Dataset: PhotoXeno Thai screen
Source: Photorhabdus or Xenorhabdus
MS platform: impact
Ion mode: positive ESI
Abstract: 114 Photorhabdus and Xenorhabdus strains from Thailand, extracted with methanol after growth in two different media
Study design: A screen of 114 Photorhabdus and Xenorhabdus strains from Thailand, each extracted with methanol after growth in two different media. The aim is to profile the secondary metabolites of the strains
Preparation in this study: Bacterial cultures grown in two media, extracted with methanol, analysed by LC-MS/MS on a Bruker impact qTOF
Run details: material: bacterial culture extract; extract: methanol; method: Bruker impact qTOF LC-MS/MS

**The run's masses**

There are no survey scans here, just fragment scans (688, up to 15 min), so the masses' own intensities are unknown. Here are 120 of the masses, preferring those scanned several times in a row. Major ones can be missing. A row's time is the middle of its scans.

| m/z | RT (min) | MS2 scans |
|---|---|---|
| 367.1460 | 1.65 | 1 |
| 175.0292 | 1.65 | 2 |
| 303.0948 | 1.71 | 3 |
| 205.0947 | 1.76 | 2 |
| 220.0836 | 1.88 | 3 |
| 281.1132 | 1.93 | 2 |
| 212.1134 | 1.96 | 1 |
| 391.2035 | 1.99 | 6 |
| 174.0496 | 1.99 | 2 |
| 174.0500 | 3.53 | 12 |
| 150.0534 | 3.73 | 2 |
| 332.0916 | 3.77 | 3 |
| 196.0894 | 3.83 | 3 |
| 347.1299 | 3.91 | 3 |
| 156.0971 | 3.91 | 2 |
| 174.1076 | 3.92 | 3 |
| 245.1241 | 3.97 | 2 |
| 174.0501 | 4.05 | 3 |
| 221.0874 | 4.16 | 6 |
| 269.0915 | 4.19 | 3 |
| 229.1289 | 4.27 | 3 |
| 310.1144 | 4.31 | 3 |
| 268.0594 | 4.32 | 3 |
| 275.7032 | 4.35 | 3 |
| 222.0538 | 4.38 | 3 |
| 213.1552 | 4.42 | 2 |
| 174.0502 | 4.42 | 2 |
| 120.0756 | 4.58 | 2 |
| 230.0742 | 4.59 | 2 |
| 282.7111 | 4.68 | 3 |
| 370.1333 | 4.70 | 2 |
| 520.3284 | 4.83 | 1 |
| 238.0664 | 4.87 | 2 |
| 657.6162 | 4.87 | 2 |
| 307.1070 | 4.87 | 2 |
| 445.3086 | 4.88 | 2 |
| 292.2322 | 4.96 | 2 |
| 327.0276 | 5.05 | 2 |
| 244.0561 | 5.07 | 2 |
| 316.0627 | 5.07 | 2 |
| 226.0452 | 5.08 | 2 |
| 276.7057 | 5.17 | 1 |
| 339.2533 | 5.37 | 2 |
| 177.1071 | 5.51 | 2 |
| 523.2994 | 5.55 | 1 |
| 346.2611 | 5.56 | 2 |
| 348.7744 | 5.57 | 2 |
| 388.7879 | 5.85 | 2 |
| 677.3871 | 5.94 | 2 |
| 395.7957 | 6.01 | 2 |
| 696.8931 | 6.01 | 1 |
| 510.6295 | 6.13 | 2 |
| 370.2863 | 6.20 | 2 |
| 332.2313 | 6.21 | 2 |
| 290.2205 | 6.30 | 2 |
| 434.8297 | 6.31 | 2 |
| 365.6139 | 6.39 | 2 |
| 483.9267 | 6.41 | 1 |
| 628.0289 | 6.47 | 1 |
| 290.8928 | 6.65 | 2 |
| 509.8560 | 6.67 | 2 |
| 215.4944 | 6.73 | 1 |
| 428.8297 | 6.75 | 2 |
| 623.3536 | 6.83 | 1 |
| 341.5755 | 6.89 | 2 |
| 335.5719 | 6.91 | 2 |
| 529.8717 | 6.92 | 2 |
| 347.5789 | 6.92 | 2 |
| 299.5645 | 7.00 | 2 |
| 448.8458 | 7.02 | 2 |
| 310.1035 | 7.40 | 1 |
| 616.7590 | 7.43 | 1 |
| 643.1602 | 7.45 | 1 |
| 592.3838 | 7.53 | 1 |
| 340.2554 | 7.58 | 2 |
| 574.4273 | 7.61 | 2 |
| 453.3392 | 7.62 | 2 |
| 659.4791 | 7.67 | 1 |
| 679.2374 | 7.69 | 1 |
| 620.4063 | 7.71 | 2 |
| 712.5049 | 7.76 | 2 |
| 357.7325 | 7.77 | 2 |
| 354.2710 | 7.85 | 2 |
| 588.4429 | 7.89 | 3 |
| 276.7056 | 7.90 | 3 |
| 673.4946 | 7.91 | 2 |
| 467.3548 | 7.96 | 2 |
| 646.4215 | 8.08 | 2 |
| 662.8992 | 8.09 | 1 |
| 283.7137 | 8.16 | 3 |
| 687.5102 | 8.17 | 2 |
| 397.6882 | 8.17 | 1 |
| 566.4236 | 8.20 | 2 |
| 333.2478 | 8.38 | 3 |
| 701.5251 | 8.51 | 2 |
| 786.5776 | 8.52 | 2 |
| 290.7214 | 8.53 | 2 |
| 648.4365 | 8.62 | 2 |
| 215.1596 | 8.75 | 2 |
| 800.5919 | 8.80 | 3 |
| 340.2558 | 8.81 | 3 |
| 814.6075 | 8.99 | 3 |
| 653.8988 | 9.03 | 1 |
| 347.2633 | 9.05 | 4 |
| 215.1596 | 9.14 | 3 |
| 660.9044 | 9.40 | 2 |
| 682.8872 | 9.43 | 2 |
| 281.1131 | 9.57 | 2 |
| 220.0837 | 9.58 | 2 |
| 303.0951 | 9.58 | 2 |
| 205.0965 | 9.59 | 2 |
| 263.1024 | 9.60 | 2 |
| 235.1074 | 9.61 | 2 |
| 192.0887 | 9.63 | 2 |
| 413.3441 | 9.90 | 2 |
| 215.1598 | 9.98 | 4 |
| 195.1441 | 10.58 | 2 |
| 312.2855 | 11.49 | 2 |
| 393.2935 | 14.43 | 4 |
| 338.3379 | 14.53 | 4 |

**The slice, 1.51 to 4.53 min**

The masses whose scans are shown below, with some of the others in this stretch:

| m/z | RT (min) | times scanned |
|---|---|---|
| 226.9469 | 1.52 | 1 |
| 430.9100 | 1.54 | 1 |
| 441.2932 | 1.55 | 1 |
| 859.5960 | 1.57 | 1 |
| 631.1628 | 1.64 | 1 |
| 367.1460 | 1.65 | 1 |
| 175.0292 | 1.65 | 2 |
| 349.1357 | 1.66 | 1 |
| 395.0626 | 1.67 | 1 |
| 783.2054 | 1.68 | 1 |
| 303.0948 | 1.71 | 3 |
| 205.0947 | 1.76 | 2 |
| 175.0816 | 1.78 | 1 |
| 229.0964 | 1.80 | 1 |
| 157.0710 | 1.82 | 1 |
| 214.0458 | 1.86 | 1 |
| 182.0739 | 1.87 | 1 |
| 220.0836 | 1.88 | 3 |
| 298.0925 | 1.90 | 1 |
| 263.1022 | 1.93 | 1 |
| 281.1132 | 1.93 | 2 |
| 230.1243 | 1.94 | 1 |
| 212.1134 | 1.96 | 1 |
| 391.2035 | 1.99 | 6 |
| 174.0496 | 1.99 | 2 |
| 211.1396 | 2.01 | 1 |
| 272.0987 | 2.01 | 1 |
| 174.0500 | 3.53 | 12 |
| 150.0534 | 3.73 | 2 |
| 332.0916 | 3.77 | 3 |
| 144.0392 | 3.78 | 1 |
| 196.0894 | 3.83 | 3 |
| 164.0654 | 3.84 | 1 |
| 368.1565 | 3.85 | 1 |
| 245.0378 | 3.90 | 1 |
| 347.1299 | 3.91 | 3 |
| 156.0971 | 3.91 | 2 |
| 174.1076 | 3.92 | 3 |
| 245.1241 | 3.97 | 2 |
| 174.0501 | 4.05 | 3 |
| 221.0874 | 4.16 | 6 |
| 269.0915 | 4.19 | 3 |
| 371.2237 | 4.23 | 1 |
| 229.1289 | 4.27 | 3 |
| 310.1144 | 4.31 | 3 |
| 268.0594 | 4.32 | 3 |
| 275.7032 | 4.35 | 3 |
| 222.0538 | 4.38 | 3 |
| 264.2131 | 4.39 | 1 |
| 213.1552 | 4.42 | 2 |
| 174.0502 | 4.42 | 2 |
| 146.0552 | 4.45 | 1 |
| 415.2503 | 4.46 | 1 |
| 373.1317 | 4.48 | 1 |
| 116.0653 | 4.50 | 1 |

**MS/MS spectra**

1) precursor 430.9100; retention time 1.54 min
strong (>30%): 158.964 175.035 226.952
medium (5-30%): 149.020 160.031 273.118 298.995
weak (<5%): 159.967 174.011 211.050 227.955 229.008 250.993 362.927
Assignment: Reads as salt cluster ion. This scan alone may not settle the call.

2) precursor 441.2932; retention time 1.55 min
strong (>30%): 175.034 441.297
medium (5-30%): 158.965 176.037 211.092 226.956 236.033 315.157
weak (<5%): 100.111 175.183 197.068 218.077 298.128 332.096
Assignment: [M+Na]+ of C26H42O4; a weak lead is Diisononyl phthalate, CC(C)CCCCCCOC(=O)c1ccccc1C(=O)OCCCCCCC(C)C or something close to it.
Peak assignments:
- 175.034 C8H8NaO3+
- 211.092 C9H16NaO4+
- 315.157 C17H24NaO4+
- 441.297 C26H42NaO4+ precursor
Ranked candidates for C26H42O4 [M+Na]+:
- Diisononyl phthalate, CC(C)CCCCCCOC(=O)c1ccccc1C(=O)OCCCCCCC(C)C 0.48
- not listed 0.52

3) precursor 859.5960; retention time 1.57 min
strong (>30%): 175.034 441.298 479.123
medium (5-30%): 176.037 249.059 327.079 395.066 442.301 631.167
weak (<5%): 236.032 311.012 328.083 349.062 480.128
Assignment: Appears at about the same time as scan 2, and the two masses fit one molecule, C26H42O4, as [M+Na]+ there and [2M+Na]+ here. That would make the ion C52H84NaO8+.
Peak assignments:
- 175.034 C8H8NaO3+
Ranked candidates for C26H42O4 [2M+Na]+:
- Diisononyl phthalate, CC(C)CCCCCCOC(=O)c1ccccc1C(=O)OCCCCCCC(C)C 0.18
- bis(2,4-dimethylheptyl) benzene-1,2-dicarboxylate, CCCC(C)CC(C)COC(=O)c1ccccc1C(=O)OCC(C)CC(C)CCC 0.07
- Bis(3,5,5-trimethylhexyl) phthalate, CC(CCOC(=O)c1ccccc1C(=O)OCCC(C)CC(C)(C)C)CC(C)(C)C 0.06
- Dinonyl phthalate, CCCCCCCCCOC(=O)c1ccccc1C(=O)OCCCCCCCCC 0.04
- bis(2,6-dimethylheptyl) benzene-1,2-dicarboxylate, CC(C)CCCC(C)COC(=O)c1ccccc1C(=O)OCC(C)CCCC(C)C 0.03
- not listed 0.62

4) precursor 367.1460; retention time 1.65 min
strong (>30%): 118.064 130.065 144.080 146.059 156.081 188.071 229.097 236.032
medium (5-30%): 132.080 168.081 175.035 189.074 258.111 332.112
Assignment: Tentatively 1-beta-D-Glucopyranosyl-L-tryptophan, NC(Cc1cn(C2OC(CO)C(O)C(O)C2O)c2ccccc12)C(=O)O (C17H22N2O7, [M+H]+). Likely class: Nucleoside and nucleotide analogues.
Peak assignments:
- 118.064 C8H8N+
- 130.065 C9H8N+
- 132.080 C9H10N+
- 144.080 C10H10N+
- 146.059 C9H8NO+
- 156.081 C11H10N+
- 168.081 C12H10N+
- 175.035 C5H7N2O5+
- 188.071 C11H10NO2+
- 229.097 C13H13N2O2+
- 258.111 C15H16NO3+
- 332.112 C17H18NO6+
Ranked candidates for C17H22N2O7 [M+H]+:
- 1-beta-D-Glucopyranosyl-L-tryptophan, NC(Cc1cn(C2OC(CO)C(O)C(O)C2O)c2ccccc12)C(=O)O 0.70
- Tryptophan 2-C-mannoside, NC(Cc1c(C2OC(CO)C(O)C(O)C2O)[nH]c2ccccc12)C(=O)O 0.09
- not listed 0.21

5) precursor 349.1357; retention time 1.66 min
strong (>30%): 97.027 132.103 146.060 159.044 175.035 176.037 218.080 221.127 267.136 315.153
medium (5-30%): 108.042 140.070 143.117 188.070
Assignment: [M+H-H2O]+ of C17H22N2O7; a weak lead is 1-beta-D-Glucopyranosyl-L-tryptophan, NC(Cc1cn(C2OC(CO)C(O)C(O)C2O)c2ccccc12)C(=O)O or something close to it. Another ion of the same compound would help confirm this.
Peak assignments:
- 97.027 C5H5O2+
- 108.042 C6H6NO+
- 132.103 C6H14NO2+
- 140.070 C7H10NO2+
- 143.117 C7H15N2O+
- 146.060 C9H8NO+
- 159.044 C10H7O2+
- 175.035 C5H7N2O5+
- 188.070 C11H10NO2+
- 218.080 C12H12NO3+
- 221.127 C12H17N2O2+

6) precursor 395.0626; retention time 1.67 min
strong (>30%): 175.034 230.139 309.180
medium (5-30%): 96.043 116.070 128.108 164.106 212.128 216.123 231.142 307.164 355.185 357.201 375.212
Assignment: By mass alone: 116.070 C5H10NO2+.

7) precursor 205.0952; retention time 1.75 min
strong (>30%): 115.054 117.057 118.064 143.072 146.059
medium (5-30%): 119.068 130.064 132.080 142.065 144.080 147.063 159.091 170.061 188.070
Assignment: [M+H]+, C11H12N2O2, NC(Cc1c[nH]c2ccccc12)C(=O)O, Tryptophan [level 2].
Peak assignments:
- 115.054 C9H7+
- 118.064 C8H8N+ from *c1c[nH]c2ccccc12
- 130.064 C9H8N+ indolylmethyl (quinolinium)
- 132.080 C9H10N+ from *Cc1c[nH]c2ccccc12
- 142.065 C10H8N+
- 144.080 C10H10N+
- 146.059 C9H8NO+
- 159.091 C10H11N2+ tryptophan immonium
- 170.061 C11H8NO+
- 188.070 C11H10NO2+

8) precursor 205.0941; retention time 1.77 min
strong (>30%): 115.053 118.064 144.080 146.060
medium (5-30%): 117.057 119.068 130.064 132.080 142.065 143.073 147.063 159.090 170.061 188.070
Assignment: [M+H]+ of C11H12N2O2, probably Tryptophan, NC(Cc1c[nH]c2ccccc12)C(=O)O. Likely class: Indoles and derivatives.
Peak assignments:
- 115.053 C9H7+
- 118.064 C8H8N+ from *c1c[nH]c2ccccc12
- 130.064 C9H8N+ indolylmethyl (quinolinium)
- 132.080 C9H10N+ from *Cc1c[nH]c2ccccc12
- 142.065 C10H8N+
- 144.080 C10H10N+
- 146.060 C9H8NO+
- 159.090 C10H11N2+ tryptophan immonium
- 188.070 C11H10NO2+
Ranked candidates for C11H12N2O2 [M+H]+:
- Tryptophan, NC(Cc1c[nH]c2ccccc12)C(=O)O 0.71
- not listed 0.29

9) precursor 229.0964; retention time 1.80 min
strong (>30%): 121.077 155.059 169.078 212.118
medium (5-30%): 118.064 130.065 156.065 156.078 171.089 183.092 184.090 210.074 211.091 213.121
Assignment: Mass differences fit CH2O2 to 183.092.

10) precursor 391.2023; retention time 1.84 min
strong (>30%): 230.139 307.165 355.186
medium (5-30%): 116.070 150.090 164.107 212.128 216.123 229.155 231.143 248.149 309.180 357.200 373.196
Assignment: Ion C17H31N2O8+, likely [M+H]+ of C17H30N2O8; structure open. Likely class: Carboxylic acids and derivatives.
Peak assignments:
- 116.070 C5H10NO2+
- 150.090 C9H12NO+
- 164.107 C10H14NO+
- 212.128 C11H18NO3+
- 216.123 C10H18NO4+
- 229.155 C11H21N2O3+
- 230.139 C11H20NO4+
- 248.149 C11H22NO5+
- 307.165 C16H23N2O4+
- 309.180 C16H25N2O4+
- 355.186 C17H27N2O6+
- 373.196 C17H29N2O7+
Ranked candidates for C17H30N2O8 [M+H]+:
- CC(C)CC(NCC(=O)C(O)C(O)C(O)CO)C(=O)N1CCCC1C(=O)O (in silico) 0.17
- CCC(C)C(NCC(=O)C(O)C(O)C(O)CO)C(=O)N1CCCC1C(=O)O (in silico) 0.03
- not listed 0.80

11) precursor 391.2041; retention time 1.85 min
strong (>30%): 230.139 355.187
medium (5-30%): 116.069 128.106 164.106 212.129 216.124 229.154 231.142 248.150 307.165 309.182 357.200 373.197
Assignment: Ion C17H31N2O8+, likely [M+H]+ of C17H30N2O8; structure open. Likely class: Carboxylic acids and derivatives.
Peak assignments:
- 116.069 C5H10NO2+
- 128.106 C7H14NO+
- 164.106 C10H14NO+
- 212.129 C11H18NO3+
- 216.124 C10H18NO4+
- 229.154 C11H21N2O3+
- 230.139 C11H20NO4+
- 248.150 C11H22NO5+
- 307.165 C16H23N2O4+
- 309.182 C16H25N2O4+
- 355.187 C17H27N2O6+
- 373.197 C17H29N2O7+
Ranked candidates for C17H30N2O8 [M+H]+:
- CC(C)CC(NCC(=O)C(O)C(O)C(O)CO)C(=O)N1CCCC1C(=O)O (in silico) 0.17
- CCC(C)C(NCC(=O)C(O)C(O)C(O)CO)C(=O)N1CCCC1C(=O)O (in silico) 0.03
- not listed 0.80

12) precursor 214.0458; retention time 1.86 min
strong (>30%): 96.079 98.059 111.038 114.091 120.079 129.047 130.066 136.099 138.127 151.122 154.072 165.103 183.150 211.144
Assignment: Ion formula probably C10H9NNaO3+. Another ion of the same compound would help confirm this. Much of the strong signal is not assigned to this ion.

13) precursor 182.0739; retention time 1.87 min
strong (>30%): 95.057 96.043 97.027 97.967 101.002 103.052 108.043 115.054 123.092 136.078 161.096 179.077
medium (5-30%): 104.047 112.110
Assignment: By mass alone: 123.092 C7H11N2+, 115.054 C9H7+.

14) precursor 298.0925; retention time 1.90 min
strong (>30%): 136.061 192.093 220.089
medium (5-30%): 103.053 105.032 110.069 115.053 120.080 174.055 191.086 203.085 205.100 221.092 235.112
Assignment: Ion formula probably C11H16N5O3S+. This scan alone may not settle the call.

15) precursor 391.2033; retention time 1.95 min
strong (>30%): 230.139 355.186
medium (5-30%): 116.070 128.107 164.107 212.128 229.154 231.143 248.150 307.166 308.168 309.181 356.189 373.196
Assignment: Ion C17H31N2O8+, likely [M+H]+ of C17H30N2O8; structure open. Likely class: Carboxylic acids and derivatives.
Peak assignments:
- 116.070 C5H10NO2+
- 128.107 C7H14NO+
- 164.107 C10H14NO+
- 212.128 C11H18NO3+
- 229.154 C11H21N2O3+
- 230.139 C11H20NO4+
- 307.166 C16H23N2O4+
- 309.181 C16H25N2O4+
- 355.186 C17H27N2O6+
- 373.196 C17H29N2O7+
Ranked candidates for C17H30N2O8 [M+H]+:
- CC(C)CC(NCC(=O)C(O)C(O)C(O)CO)C(=O)N1CCCC1C(=O)O (in silico) 0.17
- CCC(C)C(NCC(=O)C(O)C(O)C(O)CO)C(=O)N1CCCC1C(=O)O (in silico) 0.03
- not listed 0.80

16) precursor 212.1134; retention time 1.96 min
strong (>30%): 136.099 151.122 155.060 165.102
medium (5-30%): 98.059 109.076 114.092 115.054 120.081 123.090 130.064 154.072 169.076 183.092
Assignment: By mass alone: 109.076 C6H9N2+.

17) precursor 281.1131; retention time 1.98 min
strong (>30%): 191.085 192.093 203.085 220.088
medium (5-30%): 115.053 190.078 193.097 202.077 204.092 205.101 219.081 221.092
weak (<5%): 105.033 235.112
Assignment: Ion formula probably C13H17N2O5+. This scan alone may not settle the call. Much of the strong signal is not assigned to this ion.

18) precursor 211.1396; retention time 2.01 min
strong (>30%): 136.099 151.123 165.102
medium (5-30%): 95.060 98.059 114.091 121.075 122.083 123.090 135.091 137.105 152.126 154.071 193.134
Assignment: Ion formula probably C11H19N2O2+.
Peak assignments:
- 95.060 C5H7N2+
- 98.059 C5H8NO+
- 114.091 C6H12NO+
- 121.075 C7H9N2+
- 123.090 C7H11N2+
- 135.091 C8H11N2+
- 137.105 C8H13N2+
- 151.123 C9H15N2+
- 165.102 C9H13N2O+
- 193.134 C11H17N2O+

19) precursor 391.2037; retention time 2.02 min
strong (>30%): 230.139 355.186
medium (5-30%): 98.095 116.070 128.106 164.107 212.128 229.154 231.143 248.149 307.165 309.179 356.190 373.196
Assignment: Ion C17H31N2O8+, likely [M+H]+ of C17H30N2O8; structure open.
Peak assignments:
- 98.095 C6H12N+
- 116.070 C5H10NO2+
- 128.106 C7H14NO+
- 164.107 C10H14NO+
- 212.128 C11H18NO3+
- 229.154 C11H21N2O3+
- 230.139 C11H20NO4+
- 248.149 C11H22NO5+
- 307.165 C16H23N2O4+
- 309.179 C16H25N2O4+
- 355.186 C17H27N2O6+
- 373.196 C17H29N2O7+
Ranked candidates for C17H30N2O8 [M+H]+:
- CC(C)CC(NCC(=O)C(O)C(O)C(O)CO)C(=O)N1CCCC1C(=O)O (in silico) 0.17
- CCC(C)C(NCC(=O)C(O)C(O)C(O)CO)C(=O)N1CCCC1C(=O)O (in silico) 0.03
- not listed 0.80

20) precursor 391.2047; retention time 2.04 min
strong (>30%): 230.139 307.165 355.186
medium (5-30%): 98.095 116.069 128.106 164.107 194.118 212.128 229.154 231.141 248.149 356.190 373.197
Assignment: Ion C17H31N2O8+, likely [M+H]+ of C17H30N2O8; structure open. Likely class: Carboxylic acids and derivatives.
Peak assignments:
- 98.095 C6H12N+
- 116.069 C5H10NO2+
- 128.106 C7H14NO+
- 164.107 C10H14NO+
- 194.118 C11H16NO2+
- 212.128 C11H18NO3+
- 229.154 C11H21N2O3+
- 230.139 C11H20NO4+
- 248.149 C11H22NO5+
- 307.165 C16H23N2O4+
- 355.186 C17H27N2O6+
- 373.197 C17H29N2O7+
Ranked candidates for C17H30N2O8 [M+H]+:
- CC(C)CC(NCC(=O)C(O)C(O)C(O)CO)C(=O)N1CCCC1C(=O)O (in silico) 0.17
- CCC(C)C(NCC(=O)C(O)C(O)C(O)CO)C(=O)N1CCCC1C(=O)O (in silico) 0.03
- not listed 0.80

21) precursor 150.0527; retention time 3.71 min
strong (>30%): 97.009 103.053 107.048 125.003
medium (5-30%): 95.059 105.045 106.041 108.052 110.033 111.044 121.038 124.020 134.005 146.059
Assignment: The ion is C8H8NO2+. This scan alone may not settle the call.

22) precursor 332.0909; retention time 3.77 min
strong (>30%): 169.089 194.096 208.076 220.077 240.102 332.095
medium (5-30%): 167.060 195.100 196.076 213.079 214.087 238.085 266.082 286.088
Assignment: Ion formula probably C17H18NO4S+.
Peak assignments:
- 194.096 C14H12N+
- 238.085 C15H12NO2+
- 286.088 C16H16NO2S+
- 332.095 C17H18NO4S+ precursor

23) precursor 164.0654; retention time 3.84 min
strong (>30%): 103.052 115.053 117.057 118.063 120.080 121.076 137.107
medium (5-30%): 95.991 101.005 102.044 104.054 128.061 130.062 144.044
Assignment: Not annotated.

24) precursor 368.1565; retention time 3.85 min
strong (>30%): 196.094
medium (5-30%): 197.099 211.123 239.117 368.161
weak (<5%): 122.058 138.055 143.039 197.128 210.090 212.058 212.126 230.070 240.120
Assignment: Candidate ion formulas, none certain: C18H21F3N3O2+, score 0.19. Mass differences fit C5H7NO3 to 239.117.

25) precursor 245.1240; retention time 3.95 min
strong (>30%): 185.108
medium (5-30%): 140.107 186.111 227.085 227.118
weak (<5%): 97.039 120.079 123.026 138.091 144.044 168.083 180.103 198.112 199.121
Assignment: Ion C14H17N2O2+, likely [M+H]+ of C14H16N2O2; structure open. This scan alone may not settle the call.
Peak assignments:
- 97.039 C4H5N2O+
- 138.091 C8H12NO+
- 140.107 C8H14NO+
- 185.108 C12H13N2+
- 227.118 C14H15N2O+

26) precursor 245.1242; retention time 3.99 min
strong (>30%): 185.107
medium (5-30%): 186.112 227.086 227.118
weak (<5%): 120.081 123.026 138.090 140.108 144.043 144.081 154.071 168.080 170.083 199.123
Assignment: Ion C14H17N2O2+, likely [M+H]+ of C14H16N2O2; structure open.
Peak assignments:
- 140.108 C8H14NO+
- 168.080 C12H10N+
- 185.107 C12H13N2+
- 199.123 C13H15N2+
- 227.118 C14H15N2O+

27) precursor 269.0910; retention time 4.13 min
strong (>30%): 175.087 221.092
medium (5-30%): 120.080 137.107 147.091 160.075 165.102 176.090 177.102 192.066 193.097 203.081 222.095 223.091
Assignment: Candidate ion formulas, none certain: C15H13N2O3+, score 0.67. Under C15H13N2O3+: assigned ions: 203.081 C11H11N2O2+, 192.066 C10H10NO3+, 160.075 C10H10NO+.

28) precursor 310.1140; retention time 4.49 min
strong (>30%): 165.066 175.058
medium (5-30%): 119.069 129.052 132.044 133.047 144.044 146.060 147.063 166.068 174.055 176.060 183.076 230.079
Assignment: Ion formula probably C15H17N3NaO3+. Another ion of the same compound would help confirm this.
Peak assignments:
- 119.069 C5H11O3+
- 129.052 C4H10NaO3+
- 132.044 C8H6NO+
- 144.044 C9H6NO+
- 146.060 C9H8NO+
- 174.055 C10H8NO2+

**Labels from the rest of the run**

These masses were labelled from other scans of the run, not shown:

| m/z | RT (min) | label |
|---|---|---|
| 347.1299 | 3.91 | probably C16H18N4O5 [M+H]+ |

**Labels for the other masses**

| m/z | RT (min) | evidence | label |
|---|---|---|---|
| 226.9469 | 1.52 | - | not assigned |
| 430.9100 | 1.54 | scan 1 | probably a salt cluster ion |
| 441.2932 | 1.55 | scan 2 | tentatively Diisononyl phthalate or an isomer, C26H42O4 [M+Na]+, usually a lab contaminant |
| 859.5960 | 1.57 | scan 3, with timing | probably [2M+Na]+ of the molecule that gives 441.2932 (tentatively Diisononyl phthalate or an isomer), usually a lab contaminant |
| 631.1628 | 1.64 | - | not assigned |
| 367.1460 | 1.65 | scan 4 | tentatively 1-beta-D-Glucopyranosyl-L-tryptophan, C17H22N2O7 [M+H]+ |
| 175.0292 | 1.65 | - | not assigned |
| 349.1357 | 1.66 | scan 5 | tentatively 1-beta-D-Glucopyranosyl-L-tryptophan or an isomer, C17H22N2O7 [M+H-H2O]+ |
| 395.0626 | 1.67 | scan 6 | not assigned |
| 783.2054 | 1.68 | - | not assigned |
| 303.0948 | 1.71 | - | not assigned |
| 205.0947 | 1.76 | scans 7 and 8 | putatively Tryptophan, C11H12N2O2 [M+H]+ |
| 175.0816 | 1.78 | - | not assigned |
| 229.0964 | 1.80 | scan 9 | not assigned |
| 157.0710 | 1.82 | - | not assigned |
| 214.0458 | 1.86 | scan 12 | tentatively C10H9NNaO3+ (the spectrum may be mixed) |
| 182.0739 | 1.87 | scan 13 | not assigned |
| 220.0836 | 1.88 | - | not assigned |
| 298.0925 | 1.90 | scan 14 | tentatively C11H16N5O3S+ |
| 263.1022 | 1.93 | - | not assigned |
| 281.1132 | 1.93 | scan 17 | tentatively C13H17N2O5+ (the spectrum may be mixed) |
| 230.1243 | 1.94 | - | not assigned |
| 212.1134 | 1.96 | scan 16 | not assigned |
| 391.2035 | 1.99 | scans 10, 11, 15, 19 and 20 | probably C17H30N2O8 [M+H]+ |
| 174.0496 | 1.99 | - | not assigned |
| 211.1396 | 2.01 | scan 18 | tentatively C11H19N2O2+ |
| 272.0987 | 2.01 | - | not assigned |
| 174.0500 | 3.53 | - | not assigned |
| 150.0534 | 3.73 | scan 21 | probably C8H8NO2+ |
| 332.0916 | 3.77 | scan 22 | tentatively C17H18NO4S+ |
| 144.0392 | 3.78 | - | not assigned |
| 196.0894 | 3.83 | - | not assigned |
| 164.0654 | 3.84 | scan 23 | not assigned |
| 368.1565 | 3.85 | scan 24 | not assigned |
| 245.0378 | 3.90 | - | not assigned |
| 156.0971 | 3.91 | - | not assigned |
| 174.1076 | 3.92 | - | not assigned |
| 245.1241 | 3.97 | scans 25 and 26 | probably C14H16N2O2 [M+H]+ |
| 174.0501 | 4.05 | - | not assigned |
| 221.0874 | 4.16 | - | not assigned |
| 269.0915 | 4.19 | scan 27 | not assigned |
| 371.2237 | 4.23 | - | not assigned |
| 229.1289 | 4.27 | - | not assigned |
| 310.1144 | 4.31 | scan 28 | tentatively C15H17N3NaO3+ |
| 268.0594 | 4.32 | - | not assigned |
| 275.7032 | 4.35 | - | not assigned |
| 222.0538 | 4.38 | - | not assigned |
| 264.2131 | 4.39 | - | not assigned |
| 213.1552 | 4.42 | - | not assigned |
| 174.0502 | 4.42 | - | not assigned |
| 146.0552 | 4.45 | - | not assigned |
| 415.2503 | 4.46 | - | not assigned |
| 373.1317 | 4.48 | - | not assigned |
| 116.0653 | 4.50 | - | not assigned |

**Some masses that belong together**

- At 1.55 min, 2 masses probably come from one molecule, tentatively Diisononyl phthalate or an isomer (C26H42O4), usually a lab contaminant: 441.2932 [M+Na]+ and 859.5960 [2M+Na]+.